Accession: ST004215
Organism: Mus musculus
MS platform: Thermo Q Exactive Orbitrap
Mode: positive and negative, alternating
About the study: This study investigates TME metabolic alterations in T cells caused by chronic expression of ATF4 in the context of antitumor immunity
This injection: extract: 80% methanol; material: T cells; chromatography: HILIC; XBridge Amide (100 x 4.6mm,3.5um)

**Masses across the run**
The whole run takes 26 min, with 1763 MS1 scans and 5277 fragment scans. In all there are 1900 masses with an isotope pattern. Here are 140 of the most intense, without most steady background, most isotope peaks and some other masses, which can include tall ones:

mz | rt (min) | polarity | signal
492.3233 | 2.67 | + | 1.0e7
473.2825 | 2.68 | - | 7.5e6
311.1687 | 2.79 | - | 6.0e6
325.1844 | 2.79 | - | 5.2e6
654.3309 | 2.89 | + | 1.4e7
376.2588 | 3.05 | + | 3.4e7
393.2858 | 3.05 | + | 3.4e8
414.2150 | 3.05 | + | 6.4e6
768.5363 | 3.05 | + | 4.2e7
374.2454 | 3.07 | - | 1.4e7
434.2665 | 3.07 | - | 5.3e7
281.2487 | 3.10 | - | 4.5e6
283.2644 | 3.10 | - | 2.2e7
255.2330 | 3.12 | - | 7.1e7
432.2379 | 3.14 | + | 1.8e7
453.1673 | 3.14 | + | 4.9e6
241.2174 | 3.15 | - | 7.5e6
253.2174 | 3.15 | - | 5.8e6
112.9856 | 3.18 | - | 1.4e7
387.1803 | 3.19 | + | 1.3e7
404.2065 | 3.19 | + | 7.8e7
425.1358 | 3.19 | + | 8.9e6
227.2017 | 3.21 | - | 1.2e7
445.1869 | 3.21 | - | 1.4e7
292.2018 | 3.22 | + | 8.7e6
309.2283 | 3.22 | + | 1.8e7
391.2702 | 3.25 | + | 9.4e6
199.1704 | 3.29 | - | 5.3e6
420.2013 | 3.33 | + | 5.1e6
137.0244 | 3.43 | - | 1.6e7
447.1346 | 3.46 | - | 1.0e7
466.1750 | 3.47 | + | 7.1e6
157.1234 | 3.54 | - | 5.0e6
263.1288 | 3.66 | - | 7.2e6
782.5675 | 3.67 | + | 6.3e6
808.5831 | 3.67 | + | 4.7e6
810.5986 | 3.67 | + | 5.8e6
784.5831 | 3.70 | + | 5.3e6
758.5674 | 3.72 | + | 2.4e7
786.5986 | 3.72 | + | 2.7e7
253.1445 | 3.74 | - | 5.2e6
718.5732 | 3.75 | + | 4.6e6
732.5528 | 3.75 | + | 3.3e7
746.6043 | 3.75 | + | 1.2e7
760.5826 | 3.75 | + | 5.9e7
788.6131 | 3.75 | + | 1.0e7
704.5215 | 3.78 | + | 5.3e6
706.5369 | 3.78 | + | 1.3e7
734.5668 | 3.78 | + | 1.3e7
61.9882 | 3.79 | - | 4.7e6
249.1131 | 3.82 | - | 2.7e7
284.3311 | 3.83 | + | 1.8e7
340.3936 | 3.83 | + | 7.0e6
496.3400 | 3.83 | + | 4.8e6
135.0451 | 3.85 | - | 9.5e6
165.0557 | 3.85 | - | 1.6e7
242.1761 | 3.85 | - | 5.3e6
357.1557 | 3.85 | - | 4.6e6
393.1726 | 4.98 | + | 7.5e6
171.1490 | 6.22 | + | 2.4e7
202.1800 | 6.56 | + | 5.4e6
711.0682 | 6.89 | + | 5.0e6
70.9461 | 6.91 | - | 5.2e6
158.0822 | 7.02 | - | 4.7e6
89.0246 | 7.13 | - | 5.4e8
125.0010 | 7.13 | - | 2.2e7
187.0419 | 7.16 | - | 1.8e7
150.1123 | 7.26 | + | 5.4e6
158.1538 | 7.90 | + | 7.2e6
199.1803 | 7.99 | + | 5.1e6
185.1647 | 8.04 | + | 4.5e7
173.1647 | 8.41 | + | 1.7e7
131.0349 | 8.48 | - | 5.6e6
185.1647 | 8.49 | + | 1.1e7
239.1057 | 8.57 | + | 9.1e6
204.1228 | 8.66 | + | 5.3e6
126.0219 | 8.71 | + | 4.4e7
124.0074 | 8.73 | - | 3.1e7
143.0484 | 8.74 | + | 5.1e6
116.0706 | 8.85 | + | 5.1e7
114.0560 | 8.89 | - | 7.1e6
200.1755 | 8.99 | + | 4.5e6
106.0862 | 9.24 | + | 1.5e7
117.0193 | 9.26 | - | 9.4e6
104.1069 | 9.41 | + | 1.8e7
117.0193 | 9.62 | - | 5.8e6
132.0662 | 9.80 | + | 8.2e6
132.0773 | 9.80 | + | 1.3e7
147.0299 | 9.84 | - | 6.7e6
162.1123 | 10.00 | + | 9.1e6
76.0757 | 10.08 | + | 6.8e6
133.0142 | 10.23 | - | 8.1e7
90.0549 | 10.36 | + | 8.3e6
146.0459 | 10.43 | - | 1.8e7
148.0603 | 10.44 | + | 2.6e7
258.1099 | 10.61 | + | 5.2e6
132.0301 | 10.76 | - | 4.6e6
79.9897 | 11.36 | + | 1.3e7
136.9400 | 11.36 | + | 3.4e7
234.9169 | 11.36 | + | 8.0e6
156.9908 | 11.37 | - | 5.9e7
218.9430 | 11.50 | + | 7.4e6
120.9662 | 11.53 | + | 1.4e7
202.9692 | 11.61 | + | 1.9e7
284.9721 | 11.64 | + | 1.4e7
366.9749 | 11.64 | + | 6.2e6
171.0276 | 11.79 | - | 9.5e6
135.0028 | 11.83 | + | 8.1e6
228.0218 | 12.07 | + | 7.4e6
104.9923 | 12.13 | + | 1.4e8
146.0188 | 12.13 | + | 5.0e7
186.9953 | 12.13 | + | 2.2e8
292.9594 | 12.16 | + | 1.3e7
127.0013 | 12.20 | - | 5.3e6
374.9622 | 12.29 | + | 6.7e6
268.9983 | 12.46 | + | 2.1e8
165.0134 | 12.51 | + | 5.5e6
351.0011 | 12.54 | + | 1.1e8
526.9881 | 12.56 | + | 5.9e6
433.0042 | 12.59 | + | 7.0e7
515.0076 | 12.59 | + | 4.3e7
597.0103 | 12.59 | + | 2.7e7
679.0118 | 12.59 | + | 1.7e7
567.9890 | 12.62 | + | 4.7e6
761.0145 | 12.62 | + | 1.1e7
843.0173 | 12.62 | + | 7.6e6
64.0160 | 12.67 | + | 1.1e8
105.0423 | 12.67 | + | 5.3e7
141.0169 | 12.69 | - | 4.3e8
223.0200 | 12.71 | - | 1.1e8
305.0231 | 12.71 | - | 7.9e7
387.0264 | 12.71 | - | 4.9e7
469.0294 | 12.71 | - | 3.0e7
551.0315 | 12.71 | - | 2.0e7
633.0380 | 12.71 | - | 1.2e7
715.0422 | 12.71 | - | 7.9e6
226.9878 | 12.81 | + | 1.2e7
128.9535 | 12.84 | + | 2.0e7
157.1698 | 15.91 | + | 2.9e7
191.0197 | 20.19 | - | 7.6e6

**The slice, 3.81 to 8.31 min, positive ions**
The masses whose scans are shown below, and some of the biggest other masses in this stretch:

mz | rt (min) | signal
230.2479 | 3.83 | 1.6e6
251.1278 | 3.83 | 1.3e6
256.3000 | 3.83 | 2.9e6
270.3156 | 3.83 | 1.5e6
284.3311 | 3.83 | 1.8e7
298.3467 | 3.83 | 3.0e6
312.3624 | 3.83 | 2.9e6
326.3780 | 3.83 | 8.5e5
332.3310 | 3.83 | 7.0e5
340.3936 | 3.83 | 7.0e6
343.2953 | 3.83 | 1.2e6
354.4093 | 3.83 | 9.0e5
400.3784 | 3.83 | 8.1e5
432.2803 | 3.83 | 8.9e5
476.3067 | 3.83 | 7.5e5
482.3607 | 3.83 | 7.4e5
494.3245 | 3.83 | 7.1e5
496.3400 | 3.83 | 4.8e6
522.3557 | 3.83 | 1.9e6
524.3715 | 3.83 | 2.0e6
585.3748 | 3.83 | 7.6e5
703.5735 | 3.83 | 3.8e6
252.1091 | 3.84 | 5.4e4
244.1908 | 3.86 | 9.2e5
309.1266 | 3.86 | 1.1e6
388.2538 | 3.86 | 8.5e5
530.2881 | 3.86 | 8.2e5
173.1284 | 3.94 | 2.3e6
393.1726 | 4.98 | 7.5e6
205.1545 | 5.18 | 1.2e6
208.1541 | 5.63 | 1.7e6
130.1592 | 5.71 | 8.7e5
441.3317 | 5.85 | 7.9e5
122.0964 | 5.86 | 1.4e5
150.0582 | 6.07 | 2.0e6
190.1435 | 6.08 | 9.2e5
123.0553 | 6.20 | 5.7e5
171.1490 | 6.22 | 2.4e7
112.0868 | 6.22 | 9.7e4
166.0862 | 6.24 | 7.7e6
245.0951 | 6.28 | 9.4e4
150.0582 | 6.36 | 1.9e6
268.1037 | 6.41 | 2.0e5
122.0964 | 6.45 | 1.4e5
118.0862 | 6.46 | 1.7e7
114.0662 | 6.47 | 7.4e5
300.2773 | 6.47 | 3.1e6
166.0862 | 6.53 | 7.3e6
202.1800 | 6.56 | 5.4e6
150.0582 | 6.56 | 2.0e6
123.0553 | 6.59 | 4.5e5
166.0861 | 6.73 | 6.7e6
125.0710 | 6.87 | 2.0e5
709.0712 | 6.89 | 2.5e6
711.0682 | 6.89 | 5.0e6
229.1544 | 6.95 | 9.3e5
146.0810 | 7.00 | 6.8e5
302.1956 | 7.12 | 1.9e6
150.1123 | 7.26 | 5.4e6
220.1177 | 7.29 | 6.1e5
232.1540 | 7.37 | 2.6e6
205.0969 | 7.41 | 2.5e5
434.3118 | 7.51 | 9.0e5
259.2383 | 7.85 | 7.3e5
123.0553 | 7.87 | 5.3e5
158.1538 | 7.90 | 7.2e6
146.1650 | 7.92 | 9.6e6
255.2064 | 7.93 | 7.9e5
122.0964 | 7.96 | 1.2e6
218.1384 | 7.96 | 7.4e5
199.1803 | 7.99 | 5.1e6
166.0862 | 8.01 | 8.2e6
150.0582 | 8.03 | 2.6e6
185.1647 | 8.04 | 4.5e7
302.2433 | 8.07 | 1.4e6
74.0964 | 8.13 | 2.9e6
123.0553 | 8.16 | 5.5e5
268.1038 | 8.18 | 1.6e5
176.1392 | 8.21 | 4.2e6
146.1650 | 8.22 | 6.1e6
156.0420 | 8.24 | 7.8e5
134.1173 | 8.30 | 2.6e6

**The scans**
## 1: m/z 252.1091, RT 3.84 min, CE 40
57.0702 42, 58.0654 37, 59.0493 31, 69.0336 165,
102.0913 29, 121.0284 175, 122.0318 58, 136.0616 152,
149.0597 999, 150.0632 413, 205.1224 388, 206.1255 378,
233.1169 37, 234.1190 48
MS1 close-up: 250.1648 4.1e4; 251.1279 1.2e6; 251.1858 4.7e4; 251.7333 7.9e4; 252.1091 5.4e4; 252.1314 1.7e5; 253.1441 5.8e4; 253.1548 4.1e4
Low-mass fragments fit 136.0616 C5H6N5+, 69.0336 C4H5O+. The spectrum may be mixed.

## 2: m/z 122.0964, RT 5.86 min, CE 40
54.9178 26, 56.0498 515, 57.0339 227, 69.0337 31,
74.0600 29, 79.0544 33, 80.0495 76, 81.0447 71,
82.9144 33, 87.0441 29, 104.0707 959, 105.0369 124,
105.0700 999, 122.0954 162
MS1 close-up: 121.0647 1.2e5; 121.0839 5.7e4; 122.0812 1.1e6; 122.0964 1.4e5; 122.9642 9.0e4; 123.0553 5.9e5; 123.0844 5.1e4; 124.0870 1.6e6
Ion formula C8H12N+; adduct and structure open. Estimated probability 0.99.
Assigned peaks:
  56.0498: C3H6N+ (loss of C5H6)
  80.0495: C5H6N+ (loss of C3H6)
  105.0700: C8H9+ (loss of NH3)
  122.0954: C8H12N+ precursor
Possible structures for C8H11N [M+H]+ (probability):
  Phenethylamine, NCCc1ccccc1: 26%
  none of these: 74%

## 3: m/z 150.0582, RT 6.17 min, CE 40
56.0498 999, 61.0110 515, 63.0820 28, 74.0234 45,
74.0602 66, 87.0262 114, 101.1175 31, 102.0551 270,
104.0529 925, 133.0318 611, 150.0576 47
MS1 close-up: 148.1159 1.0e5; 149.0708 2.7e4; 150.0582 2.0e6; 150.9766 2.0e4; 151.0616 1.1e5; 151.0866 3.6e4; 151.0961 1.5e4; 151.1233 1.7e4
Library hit: Methionine; C5H11NO2S; [M+H]+; CSCCC(N)C(=O)O.
Assigned peaks:
  56.0498: C3H6N+ (loss of C2H6O2S)
  61.0110: C2H5S+ (loss of C3H7NO2)
  74.0234: C2H4NO2+ (loss of C3H8S)
  74.0602: C3H8NO+ (loss of C2H4OS)
  87.0262: C4H7S+ (loss of CH5NO2)
  102.0551: C4H8NO2+ (loss of CH4S)
  104.0529: C4H10NS+ (loss of CH2O2)
  133.0318: C5H9O2S+ (loss of NH3)
  150.0576: C5H12NO2S+ precursor

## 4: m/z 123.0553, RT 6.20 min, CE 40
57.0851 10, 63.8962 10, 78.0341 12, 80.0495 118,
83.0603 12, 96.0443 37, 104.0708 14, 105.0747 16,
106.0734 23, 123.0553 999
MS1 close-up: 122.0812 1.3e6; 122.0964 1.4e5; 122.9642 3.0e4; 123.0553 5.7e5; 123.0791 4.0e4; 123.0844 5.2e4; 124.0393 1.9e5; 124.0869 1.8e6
[M+H]+ of C6H6N2O: Nicotinamide, NC(=O)c1cccnc1. Estimated probability 0.90. Class: Pyridines and derivatives.
Assigned peaks:
  78.0341: C5H4N+ (loss of CH3NO)
  80.0495: C5H6N+ (loss of HNCO)
  96.0443: C5H6NO+ (loss of HCN)
  123.0553: C6H7N2O+ precursor
Possible structures for C6H6N2O [M+H]+ (probability):
  Nicotinamide, NC(=O)c1cccnc1: 90%
  none of these: 10%

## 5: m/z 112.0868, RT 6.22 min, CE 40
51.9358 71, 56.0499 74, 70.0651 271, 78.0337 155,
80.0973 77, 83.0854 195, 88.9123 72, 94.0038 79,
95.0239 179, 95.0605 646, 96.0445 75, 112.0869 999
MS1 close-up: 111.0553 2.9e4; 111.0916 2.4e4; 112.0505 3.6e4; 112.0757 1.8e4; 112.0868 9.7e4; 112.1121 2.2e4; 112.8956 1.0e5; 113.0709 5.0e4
Tentative composition C5H10N3+. This spectrum alone may not be enough to confirm it. Estimated probability 0.84.
Assigned peaks:
  56.0499: C3H6N+ (loss of C2H4N2)
  70.0651: C4H8N+ (loss of CH2N2)
  95.0605: C5H7N2+ (loss of NH3)
  112.0869: C5H10N3+ precursor
Possible structures for C5H9N3 [M+H]+ (probability):
  2,5-dihydropyrrole-1-carboximidamide, N=C(N)N1CC=CC1: 10%
  6-methyl-4,5-dihydropyrimidin-2-amine, CC1=NC(N)=NCC1: 8%
  Histamine, NCCc1c[nH]cn1: 7%
  5-imino-3,4-dihydro-2H-pyridin-6-amine, N=C1CCCN=C1N: 3%
  none of these: 72%

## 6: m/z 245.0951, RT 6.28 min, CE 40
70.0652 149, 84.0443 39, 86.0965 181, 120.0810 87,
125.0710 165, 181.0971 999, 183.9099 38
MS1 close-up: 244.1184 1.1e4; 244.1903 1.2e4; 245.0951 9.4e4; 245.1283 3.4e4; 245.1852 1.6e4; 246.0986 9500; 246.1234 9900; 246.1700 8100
C10H17N2O3S+; most likely C10H16N2O3S as [M+H]+. No structure assigned. Estimated probability 0.95. Class: Carboxylic acids and derivatives.
Assigned peaks:
  70.0652: C4H8N+
  86.0965: C5H12N+
  120.0810: C8H10N+
  125.0710: C6H9N2O+
  181.0971: C9H13N2O2+ (loss of CH4OS)
Possible structures for C10H16N2O3S [M+H]+ (probability):
  Cyclo(L-Pro-OMet), C[S+]([O-])CCC1NC(=O)C2CCCN2C1=O: 48%
  none of these: 52%

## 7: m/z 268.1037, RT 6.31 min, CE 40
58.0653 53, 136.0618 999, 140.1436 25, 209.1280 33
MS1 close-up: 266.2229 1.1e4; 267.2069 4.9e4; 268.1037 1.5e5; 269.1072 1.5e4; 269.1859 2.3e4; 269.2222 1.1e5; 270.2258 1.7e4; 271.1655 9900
Tentative composition C10H14N5O4+. Estimated probability 0.88.
Assigned peaks:
  58.0653: C3H8N+
  136.0618: C5H6N5+
Possible structures for C10H13N5O4 [M+H]+ (probability):
  2-(hydroxymethyl)-5-(2-imino-1H-purin-9-yl)oxolane-3,4-diol, N=c1nc2c(c[nH]1)ncn2C1OC(CO)C(O)C1O: 14%
  Adenosine, Nc1ncnc2c1ncn2C1OC(CO)C(O)C1O: 5%
  Nc1nncc2c1ncn2C1OC(CO)C(O)C1O: 4%
  none of these: 77%

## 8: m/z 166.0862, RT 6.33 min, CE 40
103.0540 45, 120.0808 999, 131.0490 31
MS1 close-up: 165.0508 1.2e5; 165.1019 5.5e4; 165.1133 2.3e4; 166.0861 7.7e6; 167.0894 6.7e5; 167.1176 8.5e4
[M+H]+ of Phenylalanine (C9H11NO2); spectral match. NC(Cc1ccccc1)C(=O)O. Compound class: Organic acids and derivatives / Carboxylic acids and derivatives.
Assigned peaks:
  103.0540: C8H7+ (loss of CH5NO2)
  120.0808: C8H10N+ (loss of CH2O2)
  131.0490: C9H7O+ (loss of H2O + NH3)

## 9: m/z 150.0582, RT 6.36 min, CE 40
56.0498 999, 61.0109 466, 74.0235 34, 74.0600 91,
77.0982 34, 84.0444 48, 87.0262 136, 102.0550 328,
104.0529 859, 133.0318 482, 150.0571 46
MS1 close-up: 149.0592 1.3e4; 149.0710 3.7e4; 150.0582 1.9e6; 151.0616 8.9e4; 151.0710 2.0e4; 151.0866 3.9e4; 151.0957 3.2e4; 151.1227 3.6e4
Level 2: Methionine | C5H11NO2S | [M+H]+ | CSCCC(N)C(=O)O.
Assigned peaks:
  56.0498: C3H6N+ (loss of C2H6O2S)
  61.0109: C2H5S+ (loss of C3H7NO2)
  74.0235: C2H4NO2+ (loss of C3H8S)
  74.0600: C3H8NO+ (loss of C2H4OS)
  84.0444: C4H6NO+
  87.0262: C4H7S+ (loss of CH5NO2)
  102.0550: C4H8NO2+ (loss of CH4S)
  104.0529: C4H10NS+ (loss of CH2O2)
  133.0318: C5H9O2S+ (loss of NH3)
  150.0571: C5H12NO2S+ precursor

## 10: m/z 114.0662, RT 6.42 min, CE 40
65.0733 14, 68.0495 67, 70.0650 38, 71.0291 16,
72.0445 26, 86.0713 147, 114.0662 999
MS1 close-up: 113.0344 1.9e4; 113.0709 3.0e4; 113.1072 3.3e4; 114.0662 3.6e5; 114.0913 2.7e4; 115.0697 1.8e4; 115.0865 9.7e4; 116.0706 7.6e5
C4H8N3O+; most likely C4H7N3O as [M+H]+. No structure assigned. Estimated probability 0.97.
Assigned peaks:
  72.0445: C3H6NO+ (loss of CH2N2)
  86.0713: C3H8N3+ (loss of CO)
  114.0662: C4H8N3O+ precursor
Possible structures for C4H7N3O [M+H]+ (probability):
  Creatinine, CN1CC(=O)NC1=N: 10%
  Cc1[nH]c(N)nc1O (in silico): 3%
  none of these: 87%

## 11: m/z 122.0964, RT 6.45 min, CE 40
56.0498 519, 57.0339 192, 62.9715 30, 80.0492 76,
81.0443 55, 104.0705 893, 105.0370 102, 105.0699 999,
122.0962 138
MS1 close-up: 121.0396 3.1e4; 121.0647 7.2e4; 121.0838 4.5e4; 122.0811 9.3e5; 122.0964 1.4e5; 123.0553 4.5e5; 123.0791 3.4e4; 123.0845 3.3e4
Ion formula C8H12N+; adduct and structure open. Estimated probability 0.99.
Assigned peaks:
  56.0498: C3H6N+ (loss of C5H6)
  80.0492: C5H6N+ (loss of C3H6)
  105.0699: C8H9+ (loss of NH3)
  122.0962: C8H12N+ precursor
Possible structures for C8H11N [M+H]+ (probability):
  Phenethylamine, NCCc1ccccc1: 26%
  none of these: 74%

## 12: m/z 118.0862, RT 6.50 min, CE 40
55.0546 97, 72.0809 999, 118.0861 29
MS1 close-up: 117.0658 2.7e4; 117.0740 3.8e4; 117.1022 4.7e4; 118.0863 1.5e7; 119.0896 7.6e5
Ion formula C5H12NO2+; adduct and structure open. Estimated probability 1.00. Class: Carboxylic acids and derivatives.
Assigned peaks:
  55.0546: C4H7+ (loss of CH5NO2)
  72.0809: C4H10N+ (loss of CH2O2)
  118.0861: C5H12NO2+ precursor

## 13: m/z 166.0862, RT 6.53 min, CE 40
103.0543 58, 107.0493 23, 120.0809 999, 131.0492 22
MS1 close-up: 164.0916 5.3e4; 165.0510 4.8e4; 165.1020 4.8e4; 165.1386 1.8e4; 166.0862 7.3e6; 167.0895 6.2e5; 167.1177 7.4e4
[M+H]+ of C9H11NO2: Phenylalanine, NC(Cc1ccccc1)C(=O)O. Estimated probability 0.94. Class: Carboxylic acids and derivatives.
Assigned peaks:
  103.0543: C8H7+ (loss of CH5NO2)
  120.0809: C8H10N+ phenylalanine immonium
Possible structures for C9H11NO2 [M+H]+ (probability):
  Phenylalanine, NC(Cc1ccccc1)C(=O)O: 94%
  none of these: 6%

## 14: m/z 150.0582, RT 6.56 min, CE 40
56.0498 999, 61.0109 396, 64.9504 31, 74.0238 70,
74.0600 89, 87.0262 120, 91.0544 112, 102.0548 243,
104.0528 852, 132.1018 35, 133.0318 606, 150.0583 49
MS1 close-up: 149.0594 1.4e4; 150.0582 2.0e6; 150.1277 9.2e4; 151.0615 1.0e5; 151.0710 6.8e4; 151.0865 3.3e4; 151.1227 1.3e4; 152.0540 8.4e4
[M+H]+ of Methionine (C5H11NO2S); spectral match. NC(CCSC)C(=O)O.
Assigned peaks:
  56.0498: C3H6N+ (loss of C2H6O2S)
  61.0109: C2H5S+ (loss of C3H7NO2)
  74.0238: C2H4NO2+ (loss of C3H8S)
  74.0600: C3H8NO+ (loss of C2H4OS)
  87.0262: C4H7S+ (loss of CH5NO2)
  102.0548: C4H8NO2+ (loss of CH4S)
  104.0528: C4H10NS+ (loss of CH2O2)
  133.0318: C5H9O2S+ (loss of NH3)
  150.0583: C5H12NO2S+ precursor

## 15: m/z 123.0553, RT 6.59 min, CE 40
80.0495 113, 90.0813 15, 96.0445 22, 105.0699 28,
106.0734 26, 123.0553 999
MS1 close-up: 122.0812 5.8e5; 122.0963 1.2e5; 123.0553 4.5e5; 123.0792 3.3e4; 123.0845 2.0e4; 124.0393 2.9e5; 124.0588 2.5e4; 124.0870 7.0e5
C6H7N2O+; most likely C6H6N2O as [M+H]+. No structure assigned. Estimated probability 0.98.
Assigned peaks:
  80.0495: C5H6N+ (loss of HNCO)
  96.0445: C5H6NO+ (loss of HCN)
  123.0553: C6H7N2O+ precursor

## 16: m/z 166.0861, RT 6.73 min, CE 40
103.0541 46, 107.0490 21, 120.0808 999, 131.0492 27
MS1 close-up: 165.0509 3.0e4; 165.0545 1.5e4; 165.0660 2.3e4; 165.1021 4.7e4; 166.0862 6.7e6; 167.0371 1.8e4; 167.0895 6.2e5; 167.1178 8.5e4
C9H11NO2, seen as [M+H]+. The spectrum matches Phenylalanine, c1(CC(N)C(=O)O)ccccc1 (MSI level 2).
Assigned peaks:
  103.0541: C8H7+ (loss of CH5NO2)
  107.0490: C7H7O+ (loss of C2H5NO)
  120.0808: C8H10N+ (loss of CH2O2)
  131.0492: C9H7O+ (loss of H2O + NH3)

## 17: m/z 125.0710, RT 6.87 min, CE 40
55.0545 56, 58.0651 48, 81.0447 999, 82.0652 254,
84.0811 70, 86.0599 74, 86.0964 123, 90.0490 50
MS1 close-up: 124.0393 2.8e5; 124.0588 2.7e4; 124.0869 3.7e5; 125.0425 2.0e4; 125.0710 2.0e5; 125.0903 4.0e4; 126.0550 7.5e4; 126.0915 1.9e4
C6H9N2O+; most likely C6H8N2O as [M+H]+. No structure assigned. Estimated probability 0.71.
Assigned peaks:
  55.0545: C4H7+ (loss of C2H2N2O)
  58.0651: C3H8N+ (loss of C3HNO)
  81.0447: C4H5N2+ (loss of C2H4O)
  82.0652: C5H8N+ (loss of HNCO)
  86.0599: C4H8NO+ (loss of C2HN)

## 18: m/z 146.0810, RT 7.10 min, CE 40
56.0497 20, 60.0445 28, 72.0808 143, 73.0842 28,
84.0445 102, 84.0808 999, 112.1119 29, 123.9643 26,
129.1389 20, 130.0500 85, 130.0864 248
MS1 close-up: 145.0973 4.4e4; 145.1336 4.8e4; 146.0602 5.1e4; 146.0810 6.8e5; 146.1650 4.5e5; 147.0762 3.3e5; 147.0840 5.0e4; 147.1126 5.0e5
C6H12NO3+; most likely C6H11NO3 as [M+H]+. No structure assigned. Estimated probability 0.87.
Assigned peaks:
  72.0808: C4H10N+ (loss of C2H2O3)
  84.0445: C4H6NO+ (loss of C2H6O2)
  84.0808: C5H10N+ (loss of CH2O3)
  130.0500: C5H8NO3+ (loss of CH4)

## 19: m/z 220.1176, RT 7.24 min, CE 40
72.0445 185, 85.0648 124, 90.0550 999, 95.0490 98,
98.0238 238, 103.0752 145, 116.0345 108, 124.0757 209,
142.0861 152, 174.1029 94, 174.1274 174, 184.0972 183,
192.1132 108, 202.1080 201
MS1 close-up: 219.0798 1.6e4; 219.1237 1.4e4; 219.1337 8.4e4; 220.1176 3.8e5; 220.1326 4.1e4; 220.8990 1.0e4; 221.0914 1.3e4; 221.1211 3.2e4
Neutral formula C9H17NO5 ([M+H]+); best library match pantothenic acid, SMILES CC(C)(CO)C(O)C(=O)NCCC(=O)O.
Assigned peaks:
  72.0445: C3H6NO+
  85.0648: C5H9O+
  90.0550: C3H8NO2+
  95.0490: C6H7O+
  98.0238: C4H4NO2+
  103.0752: C5H11O2+ from *C(O)C(C)(C)CO
  116.0345: C4H6NO3+ from *C(=O)NCCC(=O)O
  124.0757: C7H10NO+
  142.0861: C7H12NO2+ (loss of C2H6O3)
  184.0972: C9H14NO3+ (loss of 2 H2O)
  202.1080: C9H16NO4+ (loss of H2O)

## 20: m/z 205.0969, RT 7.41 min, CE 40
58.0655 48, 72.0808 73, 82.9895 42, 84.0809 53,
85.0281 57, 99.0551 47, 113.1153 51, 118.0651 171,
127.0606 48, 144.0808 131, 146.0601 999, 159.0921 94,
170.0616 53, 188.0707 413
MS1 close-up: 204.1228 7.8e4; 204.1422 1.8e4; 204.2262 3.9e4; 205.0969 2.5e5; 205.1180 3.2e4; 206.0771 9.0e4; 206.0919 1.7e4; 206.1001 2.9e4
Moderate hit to Tryptophan, NC(Cc1c[nH]c2ccccc12)C(=O)O; C11H12N2O2 as [M+H]+. The formula is firmer than the structure. The isomer O=C(O)CNCc1c[nH]c2ccccc12 fits about as well. Compound class: Organoheterocyclic compounds / Indoles and derivatives.
Assigned peaks:
  118.0651: C8H8N+ (loss of C3H5NO2)
  144.0808: C10H10N+ (loss of CH3NO2)
  146.0601: C9H8NO+ (loss of C2H5NO)
  159.0921: C10H11N2+ (loss of CH2O2)
  188.0707: C11H10NO2+ (loss of NH3)

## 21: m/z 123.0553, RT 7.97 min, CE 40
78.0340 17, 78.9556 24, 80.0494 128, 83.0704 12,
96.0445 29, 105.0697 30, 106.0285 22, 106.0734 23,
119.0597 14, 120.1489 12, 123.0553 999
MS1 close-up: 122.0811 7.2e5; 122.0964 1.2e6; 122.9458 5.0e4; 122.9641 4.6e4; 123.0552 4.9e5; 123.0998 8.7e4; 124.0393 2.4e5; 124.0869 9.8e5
[M+H]+ of C6H6N2O: Nicotinamide, NC(=O)c1cccnc1. Estimated probability 0.92. Class: Pyridines and derivatives.
Assigned peaks:
  78.0340: C5H4N+ (loss of CH3NO)
  80.0494: C5H6N+ (loss of HNCO)
  96.0445: C5H6NO+ (loss of HCN)
  106.0285: C6H4NO+ (loss of NH3)
  123.0553: C6H7N2O+ precursor
Possible structures for C6H6N2O [M+H]+ (probability):
  Nicotinamide, NC(=O)c1cccnc1: 92%
  none of these: 8%

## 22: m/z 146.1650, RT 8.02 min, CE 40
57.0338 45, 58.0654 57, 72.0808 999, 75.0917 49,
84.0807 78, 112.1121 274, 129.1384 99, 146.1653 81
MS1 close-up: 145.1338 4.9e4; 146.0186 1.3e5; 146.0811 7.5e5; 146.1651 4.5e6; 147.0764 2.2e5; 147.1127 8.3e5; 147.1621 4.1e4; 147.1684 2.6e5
[M+H]+, C7H19N3, NCCCCNCCCN, spermidine [level 2].
Assigned peaks:
  58.0654: C3H8N+ (loss of C4H12N2)
  72.0808: C4H10N+ from *CCCCN
  75.0917: C3H11N2+ (loss of C4H9N)
  129.1384: C7H17N2+ (loss of NH3)
  146.1653: C7H20N3+ precursor

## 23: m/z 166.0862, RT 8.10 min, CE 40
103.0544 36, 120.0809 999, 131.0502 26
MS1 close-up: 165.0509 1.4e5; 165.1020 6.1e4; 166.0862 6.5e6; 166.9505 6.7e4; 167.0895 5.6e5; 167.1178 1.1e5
[M+H]+, C9H11NO2, NC(Cc1ccccc1)C(=O)O, Phenylalanine [level 2].
Assigned peaks:
  103.0544: C8H7+ (loss of CH5NO2)
  120.0809: C8H10N+ (loss of CH2O2)
  131.0502: C9H7O+ (loss of H2O + NH3)

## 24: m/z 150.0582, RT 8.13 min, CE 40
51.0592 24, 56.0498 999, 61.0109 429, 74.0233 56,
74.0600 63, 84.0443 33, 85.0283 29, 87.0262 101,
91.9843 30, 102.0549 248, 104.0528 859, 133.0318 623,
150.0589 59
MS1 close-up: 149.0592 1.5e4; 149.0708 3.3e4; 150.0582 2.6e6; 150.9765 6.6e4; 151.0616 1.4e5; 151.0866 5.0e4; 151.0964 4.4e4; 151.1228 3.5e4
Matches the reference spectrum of Methionine. Formula C5H11NO2S, ion [M+H]+, structure CSCCC(N)C(=O)O.
Assigned peaks:
  56.0498: C3H6N+ (loss of C2H6O2S)
  61.0109: C2H5S+ (loss of C3H7NO2)
  74.0233: C2H4NO2+ (loss of C3H8S)
  74.0600: C3H8NO+ (loss of C2H4OS)
  84.0443: C4H6NO+
  85.0283: C4H5O2+
  87.0262: C4H7S+ (loss of CH5NO2)
  102.0549: C4H8NO2+ (loss of CH4S)
  104.0528: C4H10NS+ (loss of CH2O2)
  133.0318: C5H9O2S+ (loss of NH3)
  150.0589: C5H12NO2S+ precursor

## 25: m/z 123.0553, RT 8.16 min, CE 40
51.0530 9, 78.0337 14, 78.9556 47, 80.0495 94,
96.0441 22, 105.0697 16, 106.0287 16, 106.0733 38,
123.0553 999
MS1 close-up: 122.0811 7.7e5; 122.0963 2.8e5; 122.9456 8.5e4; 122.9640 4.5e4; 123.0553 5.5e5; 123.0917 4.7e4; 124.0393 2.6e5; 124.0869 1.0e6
[M+H]+ of C6H6N2O: Nicotinamide, NC(=O)c1cccnc1. Estimated probability 0.93. Class: Pyridines and derivatives.
Assigned peaks:
  78.0337: C5H4N+ (loss of CH3NO)
  80.0495: C5H6N+ (loss of HNCO)
  96.0441: C5H6NO+ (loss of HCN)
  106.0287: C6H4NO+ (loss of NH3)
  123.0553: C6H7N2O+ precursor
Possible structures for C6H6N2O [M+H]+ (probability):
  Nicotinamide, NC(=O)c1cccnc1: 93%
  none of these: 7%

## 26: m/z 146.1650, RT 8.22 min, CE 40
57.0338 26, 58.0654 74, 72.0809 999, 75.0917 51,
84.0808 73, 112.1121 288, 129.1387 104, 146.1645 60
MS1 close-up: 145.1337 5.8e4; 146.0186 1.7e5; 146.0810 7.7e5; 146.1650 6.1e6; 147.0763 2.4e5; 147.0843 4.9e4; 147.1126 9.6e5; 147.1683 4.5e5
Neutral formula C7H19N3 ([M+H]+); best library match spermidine, SMILES C(CN)CCNCCCN. Belongs to Organonitrogen compounds.
Assigned peaks:
  58.0654: C3H8N+ (loss of C4H12N2)
  72.0809: C4H10N+ from *CCCCN
  75.0917: C3H11N2+ (loss of C4H9N)
  129.1387: C7H17N2+ (loss of NH3)
  146.1645: C7H20N3+ precursor

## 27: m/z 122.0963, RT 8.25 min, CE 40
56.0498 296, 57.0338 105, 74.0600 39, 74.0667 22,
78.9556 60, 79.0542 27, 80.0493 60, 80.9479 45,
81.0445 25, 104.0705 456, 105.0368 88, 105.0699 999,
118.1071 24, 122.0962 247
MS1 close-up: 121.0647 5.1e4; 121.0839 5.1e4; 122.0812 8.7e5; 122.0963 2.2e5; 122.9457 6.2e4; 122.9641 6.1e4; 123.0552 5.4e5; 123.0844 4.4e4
C8H12N+; most likely C8H11N as [M+H]+. No structure assigned. Estimated probability 0.97.
Assigned peaks:
  56.0498: C3H6N+ (loss of C5H6)
  80.0493: C5H6N+ (loss of C3H6)
  105.0699: C8H9+ (loss of NH3)
  122.0962: C8H12N+ precursor
Possible structures for C8H11N [M+H]+ (probability):
  2,6-Xylidine, Cc1cccc(C)c1N: 24%
  2,5-Xylidine, Cc1ccc(C)c(N)c1: 3%
  none of these: 73%

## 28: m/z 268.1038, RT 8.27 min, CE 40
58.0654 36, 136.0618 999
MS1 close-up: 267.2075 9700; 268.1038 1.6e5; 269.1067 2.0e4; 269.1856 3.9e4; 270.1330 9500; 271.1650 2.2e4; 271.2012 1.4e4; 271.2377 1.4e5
Ion formula C10H14N5O4+; adduct and structure open. Estimated probability 0.99.
Assigned peaks:
  136.0618: C5H6N5+
Possible structures for C10H13N5O4 [M+H]+ (probability):
  2-(hydroxymethyl)-5-(2-imino-1H-purin-9-yl)oxolane-3,4-diol, N=c1nc2c(c[nH]1)ncn2C1OC(CO)C(O)C1O: 14%
  Adenosine, Nc1ncnc2c1ncn2C1OC(CO)C(O)C1O: 7%
  2-(6-aminopurin-9-yl)oxane-3,4,5-triol, Nc1ncnc2c1ncn2C1OCC(O)C(O)C1O: 5%
  none of these: 74%

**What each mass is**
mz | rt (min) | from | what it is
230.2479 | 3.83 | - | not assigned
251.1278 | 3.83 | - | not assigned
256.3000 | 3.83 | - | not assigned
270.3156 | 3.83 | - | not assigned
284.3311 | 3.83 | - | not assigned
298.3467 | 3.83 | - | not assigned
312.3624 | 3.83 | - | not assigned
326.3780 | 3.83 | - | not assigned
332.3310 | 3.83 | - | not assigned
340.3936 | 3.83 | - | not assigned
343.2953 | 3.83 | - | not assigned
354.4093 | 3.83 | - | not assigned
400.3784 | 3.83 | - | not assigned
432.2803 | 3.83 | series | likely a PEG-type polymer or detergent, in a series with steps of C2H4O
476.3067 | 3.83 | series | likely a PEG-type polymer or detergent, in a series with steps of C2H4O
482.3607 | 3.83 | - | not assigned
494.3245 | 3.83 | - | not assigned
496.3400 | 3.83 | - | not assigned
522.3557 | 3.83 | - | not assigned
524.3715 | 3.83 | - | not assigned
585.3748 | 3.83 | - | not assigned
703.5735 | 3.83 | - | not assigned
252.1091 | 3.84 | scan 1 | not assigned
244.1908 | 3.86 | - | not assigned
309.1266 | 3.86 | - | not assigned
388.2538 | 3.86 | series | likely a PEG-type polymer or detergent, in a series with steps of C2H4O
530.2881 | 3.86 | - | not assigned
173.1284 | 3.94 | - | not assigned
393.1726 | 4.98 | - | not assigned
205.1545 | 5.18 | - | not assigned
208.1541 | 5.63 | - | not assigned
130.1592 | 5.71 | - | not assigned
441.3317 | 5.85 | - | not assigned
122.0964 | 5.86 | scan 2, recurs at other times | C8H12N+ (perhaps background, or a peak's tail)
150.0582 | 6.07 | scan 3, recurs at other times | putatively Methionine, C5H11NO2S [M+H]+ (perhaps background, or a peak's tail)
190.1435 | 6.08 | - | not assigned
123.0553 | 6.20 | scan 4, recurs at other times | Nicotinamide, C6H6N2O [M+H]+ (perhaps background, or a peak's tail)
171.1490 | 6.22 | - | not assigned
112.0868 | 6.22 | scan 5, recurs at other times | tentatively C5H10N3+ (perhaps background, or a peak's tail)
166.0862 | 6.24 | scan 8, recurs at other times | putatively Phenylalanine, C9H11NO2 [M+H]+ (perhaps background, or a peak's tail)
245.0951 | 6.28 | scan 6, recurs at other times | probably C10H16N2O3S [M+H]+ (perhaps background, or a peak's tail)
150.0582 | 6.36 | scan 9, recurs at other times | putatively Methionine, C5H11NO2S [M+H]+ (perhaps background, or a peak's tail)
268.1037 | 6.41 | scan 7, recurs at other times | tentatively C10H14N5O4+ (perhaps background, or a peak's tail)
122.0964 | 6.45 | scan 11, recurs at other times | C8H12N+ (perhaps background, or a peak's tail)
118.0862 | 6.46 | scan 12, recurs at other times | C5H12NO2+ (perhaps background, or a peak's tail)
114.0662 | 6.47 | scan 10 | probably C4H7N3O [M+H]+
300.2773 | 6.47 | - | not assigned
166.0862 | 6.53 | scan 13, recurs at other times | Phenylalanine, C9H11NO2 [M+H]+ (perhaps background, or a peak's tail)
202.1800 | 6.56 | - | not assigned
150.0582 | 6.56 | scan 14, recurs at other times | putatively Methionine, C5H11NO2S [M+H]+ (perhaps background, or a peak's tail)
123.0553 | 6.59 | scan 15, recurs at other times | probably C6H6N2O [M+H]+ (perhaps background, or a peak's tail)
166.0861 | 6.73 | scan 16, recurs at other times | putatively Phenylalanine, C9H11NO2 [M+H]+ (perhaps background, or a peak's tail)
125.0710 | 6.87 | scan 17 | probably C6H8N2O [M+H]+
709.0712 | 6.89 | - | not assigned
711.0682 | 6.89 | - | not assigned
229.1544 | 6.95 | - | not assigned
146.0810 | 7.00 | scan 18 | probably C6H11NO3 [M+H]+
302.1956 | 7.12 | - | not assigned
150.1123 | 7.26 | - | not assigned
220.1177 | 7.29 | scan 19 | putatively pantothenic acid, C9H17NO5 [M+H]+
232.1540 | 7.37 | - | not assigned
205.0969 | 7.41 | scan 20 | tentatively Tryptophan or an isomer, C11H12N2O2 [M+H]+
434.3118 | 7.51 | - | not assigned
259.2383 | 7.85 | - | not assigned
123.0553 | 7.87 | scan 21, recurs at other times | Nicotinamide, C6H6N2O [M+H]+ (perhaps background, or a peak's tail)
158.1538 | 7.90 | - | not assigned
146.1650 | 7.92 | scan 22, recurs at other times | putatively spermidine, C7H19N3 [M+H]+ (perhaps background, or a peak's tail)
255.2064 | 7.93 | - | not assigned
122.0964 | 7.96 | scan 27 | probably C8H11N [M+H]+
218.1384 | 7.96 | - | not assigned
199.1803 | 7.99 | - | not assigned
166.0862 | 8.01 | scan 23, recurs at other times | putatively Phenylalanine, C9H11NO2 [M+H]+ (perhaps background, or a peak's tail)
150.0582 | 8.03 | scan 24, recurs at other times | putatively Methionine, C5H11NO2S [M+H]+ (perhaps background, or a peak's tail)
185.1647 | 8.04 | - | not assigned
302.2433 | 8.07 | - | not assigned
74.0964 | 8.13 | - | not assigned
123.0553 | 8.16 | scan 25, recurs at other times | Nicotinamide, C6H6N2O [M+H]+ (perhaps background, or a peak's tail)
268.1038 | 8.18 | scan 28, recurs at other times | C10H14N5O4+ (perhaps background, or a peak's tail)
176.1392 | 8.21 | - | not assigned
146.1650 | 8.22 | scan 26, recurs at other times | putatively spermidine, C7H19N3 [M+H]+ (perhaps background, or a peak's tail)
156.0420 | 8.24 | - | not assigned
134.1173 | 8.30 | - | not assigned